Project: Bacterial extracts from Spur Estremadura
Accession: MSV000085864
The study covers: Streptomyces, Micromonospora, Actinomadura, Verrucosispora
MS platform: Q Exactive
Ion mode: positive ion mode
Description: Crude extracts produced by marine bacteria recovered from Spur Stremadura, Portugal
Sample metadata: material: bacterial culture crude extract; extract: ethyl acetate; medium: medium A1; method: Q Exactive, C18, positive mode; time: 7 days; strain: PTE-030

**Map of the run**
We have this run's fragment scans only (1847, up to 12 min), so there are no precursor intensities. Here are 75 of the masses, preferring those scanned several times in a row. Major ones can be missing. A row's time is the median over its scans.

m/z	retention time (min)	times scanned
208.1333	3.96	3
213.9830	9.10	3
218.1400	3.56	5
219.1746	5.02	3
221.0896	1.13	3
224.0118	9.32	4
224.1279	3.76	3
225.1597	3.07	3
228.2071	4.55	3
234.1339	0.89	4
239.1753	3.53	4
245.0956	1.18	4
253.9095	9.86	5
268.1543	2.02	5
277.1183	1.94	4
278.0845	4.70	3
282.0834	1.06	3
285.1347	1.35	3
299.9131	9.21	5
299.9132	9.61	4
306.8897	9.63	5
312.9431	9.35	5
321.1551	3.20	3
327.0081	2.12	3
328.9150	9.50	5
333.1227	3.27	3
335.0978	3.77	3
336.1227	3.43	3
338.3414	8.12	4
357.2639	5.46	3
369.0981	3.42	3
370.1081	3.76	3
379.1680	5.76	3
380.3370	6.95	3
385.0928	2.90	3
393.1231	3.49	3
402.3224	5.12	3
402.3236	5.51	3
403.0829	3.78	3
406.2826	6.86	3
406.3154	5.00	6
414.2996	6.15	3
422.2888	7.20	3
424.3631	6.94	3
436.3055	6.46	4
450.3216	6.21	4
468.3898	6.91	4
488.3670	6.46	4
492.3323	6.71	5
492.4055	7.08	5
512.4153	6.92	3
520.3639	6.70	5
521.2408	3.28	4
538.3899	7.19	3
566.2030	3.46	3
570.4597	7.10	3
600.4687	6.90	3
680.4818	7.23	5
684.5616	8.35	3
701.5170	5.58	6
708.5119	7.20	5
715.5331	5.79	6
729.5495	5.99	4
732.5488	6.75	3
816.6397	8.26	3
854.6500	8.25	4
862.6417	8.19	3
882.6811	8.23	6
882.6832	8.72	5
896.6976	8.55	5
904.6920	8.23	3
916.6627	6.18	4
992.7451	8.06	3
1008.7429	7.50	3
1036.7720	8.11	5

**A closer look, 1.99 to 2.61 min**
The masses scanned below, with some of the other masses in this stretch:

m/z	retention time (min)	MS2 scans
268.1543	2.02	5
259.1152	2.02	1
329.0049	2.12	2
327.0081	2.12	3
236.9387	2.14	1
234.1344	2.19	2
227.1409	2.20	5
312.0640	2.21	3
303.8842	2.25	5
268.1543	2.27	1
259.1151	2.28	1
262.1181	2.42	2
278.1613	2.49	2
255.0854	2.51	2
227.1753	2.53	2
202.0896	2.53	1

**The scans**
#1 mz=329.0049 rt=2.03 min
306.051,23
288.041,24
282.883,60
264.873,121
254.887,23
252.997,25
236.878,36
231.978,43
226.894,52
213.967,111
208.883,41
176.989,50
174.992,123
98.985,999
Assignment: Reads as inorganic or metal-containing ion. This scan alone may not settle the call. Estimated probability 0.78.

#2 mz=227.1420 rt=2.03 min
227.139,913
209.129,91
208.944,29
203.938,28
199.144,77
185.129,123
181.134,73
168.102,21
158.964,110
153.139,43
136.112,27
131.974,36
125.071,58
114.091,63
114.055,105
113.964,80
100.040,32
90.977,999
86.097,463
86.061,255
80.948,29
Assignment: No confident formula. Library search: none.

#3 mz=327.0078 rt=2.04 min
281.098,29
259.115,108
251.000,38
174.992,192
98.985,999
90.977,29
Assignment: Tentative composition C9H19Cl3O4P+.

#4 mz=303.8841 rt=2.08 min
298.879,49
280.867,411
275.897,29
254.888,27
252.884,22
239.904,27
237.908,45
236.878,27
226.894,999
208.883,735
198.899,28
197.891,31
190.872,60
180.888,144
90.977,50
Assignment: Reads as inorganic or metal-containing ion. Estimated probability 0.80.

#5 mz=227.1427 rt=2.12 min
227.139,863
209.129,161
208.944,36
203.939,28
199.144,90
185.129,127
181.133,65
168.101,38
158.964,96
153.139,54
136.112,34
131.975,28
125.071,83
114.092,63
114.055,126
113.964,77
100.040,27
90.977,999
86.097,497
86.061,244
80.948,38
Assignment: No confident formula. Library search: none.

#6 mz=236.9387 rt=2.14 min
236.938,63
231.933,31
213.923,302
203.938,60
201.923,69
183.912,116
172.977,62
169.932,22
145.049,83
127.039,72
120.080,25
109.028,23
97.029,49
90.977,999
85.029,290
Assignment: Reads as inorganic or metal-containing ion. Estimated probability 0.80.

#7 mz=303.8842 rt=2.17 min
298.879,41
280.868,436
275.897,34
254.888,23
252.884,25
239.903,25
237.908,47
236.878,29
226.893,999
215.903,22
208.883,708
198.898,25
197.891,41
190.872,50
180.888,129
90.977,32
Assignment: Reads as inorganic or metal-containing ion. Estimated probability 0.80.

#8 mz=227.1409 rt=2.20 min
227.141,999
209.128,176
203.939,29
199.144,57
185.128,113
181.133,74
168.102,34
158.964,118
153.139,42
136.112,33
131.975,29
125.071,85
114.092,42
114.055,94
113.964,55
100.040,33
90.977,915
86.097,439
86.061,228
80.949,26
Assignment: Fragments with one fitting formula: 125.071 C6H9N2O+, 114.055 C5H8NO2+, 86.097 C5H12N+, 86.061 C4H8NO+. Commonly read as 86.097 (leucine or isoleucine immonium), though other structures fit. No confident formula. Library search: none.

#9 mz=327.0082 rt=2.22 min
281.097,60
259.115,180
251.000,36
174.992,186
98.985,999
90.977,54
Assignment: Tentative composition C9H19Cl3O4P+.

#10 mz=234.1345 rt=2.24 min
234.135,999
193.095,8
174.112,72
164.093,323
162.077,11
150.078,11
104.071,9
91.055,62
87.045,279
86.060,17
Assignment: Ion formula C10H20NO5+; adduct and structure open. Estimated probability 0.93. Likely class: Carboxylic acids and derivatives. This scan alone may not settle the call.
Annotated peaks:
- 86.060: C4H8NO+
- 87.045: C4H7O2+
- 91.055: C7H7+
- 174.112: C8H16NO3+ loss of C2H4O2
- 234.135: C10H20NO5+ (precursor)

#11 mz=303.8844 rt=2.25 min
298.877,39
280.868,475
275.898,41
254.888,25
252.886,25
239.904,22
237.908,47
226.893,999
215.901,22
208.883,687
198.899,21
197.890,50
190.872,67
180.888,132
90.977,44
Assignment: Reads as inorganic or metal-containing ion. Estimated probability 0.80.

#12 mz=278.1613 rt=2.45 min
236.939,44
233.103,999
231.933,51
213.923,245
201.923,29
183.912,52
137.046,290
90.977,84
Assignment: Mass differences fit C2H7N to 233.103. No confident formula. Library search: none.

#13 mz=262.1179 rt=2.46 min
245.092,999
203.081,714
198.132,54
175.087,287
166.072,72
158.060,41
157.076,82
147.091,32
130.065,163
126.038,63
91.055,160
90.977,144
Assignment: Ion formula C13H16N3O3+; adduct and structure open. Estimated probability 1.00.
Annotated peaks:
- 91.055: C7H7+
- 130.065: C9H8N+
- 157.076: C10H9N2+
- 158.060: C10H8NO+
- 175.087: C10H11N2O+ loss of C3H5NO2
- 203.081: C11H11N2O2+ loss of C2H5NO
- 245.092: C13H13N2O3+ loss of NH3

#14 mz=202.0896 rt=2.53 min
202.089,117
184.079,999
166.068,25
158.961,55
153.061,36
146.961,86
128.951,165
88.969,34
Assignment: Likely formula C9H15NO2S ([M+H]+, ion C9H16NO2S+). Estimated probability 0.94. Likely class: Azoles.
Annotated peaks:
- 184.079: C9H14NOS+ loss of H2O
- 202.089: C9H16NO2S+ (precursor)

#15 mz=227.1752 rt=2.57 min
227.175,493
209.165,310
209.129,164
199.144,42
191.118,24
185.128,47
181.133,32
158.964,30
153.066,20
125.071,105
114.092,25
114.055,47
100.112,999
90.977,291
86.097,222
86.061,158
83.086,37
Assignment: Ion formula C12H23N2O2+; adduct and structure open. Estimated probability 1.00.
Annotated peaks:
- 86.061: C4H8NO+
- 86.097: C5H12N+
- 100.112: C6H14N+
- 114.055: C5H8NO2+
- 125.071: C6H9N2O+
- 185.128: C9H17N2O2+ loss of C3H6
- 199.144: C10H19N2O2+ loss of C2H4
- 209.165: C12H21N2O+ loss of H2O
- 227.175: C12H23N2O2+ (precursor)

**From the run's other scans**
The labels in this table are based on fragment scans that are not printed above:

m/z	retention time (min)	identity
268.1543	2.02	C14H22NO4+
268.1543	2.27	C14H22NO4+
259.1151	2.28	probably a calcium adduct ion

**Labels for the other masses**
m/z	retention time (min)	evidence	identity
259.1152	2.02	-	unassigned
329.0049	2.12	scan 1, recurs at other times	probably an inorganic or metal-containing ion (perhaps background, or a peak's tail)
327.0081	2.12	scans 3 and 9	tentatively C9H19Cl3O4P+
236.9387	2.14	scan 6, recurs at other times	probably an inorganic or metal-containing ion (perhaps background, or a peak's tail)
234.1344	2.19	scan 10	probably C10H20NO5+
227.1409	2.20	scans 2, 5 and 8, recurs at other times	unassigned (perhaps background, or a peak's tail)
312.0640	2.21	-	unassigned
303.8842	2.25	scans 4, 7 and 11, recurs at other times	probably an inorganic or metal-containing ion (perhaps background, or a peak's tail)
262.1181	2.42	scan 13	C13H16N3O3+
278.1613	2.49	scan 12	unassigned
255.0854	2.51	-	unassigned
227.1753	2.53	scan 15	C12H23N2O2+
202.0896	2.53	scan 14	probably C9H15NO2S [M+H]+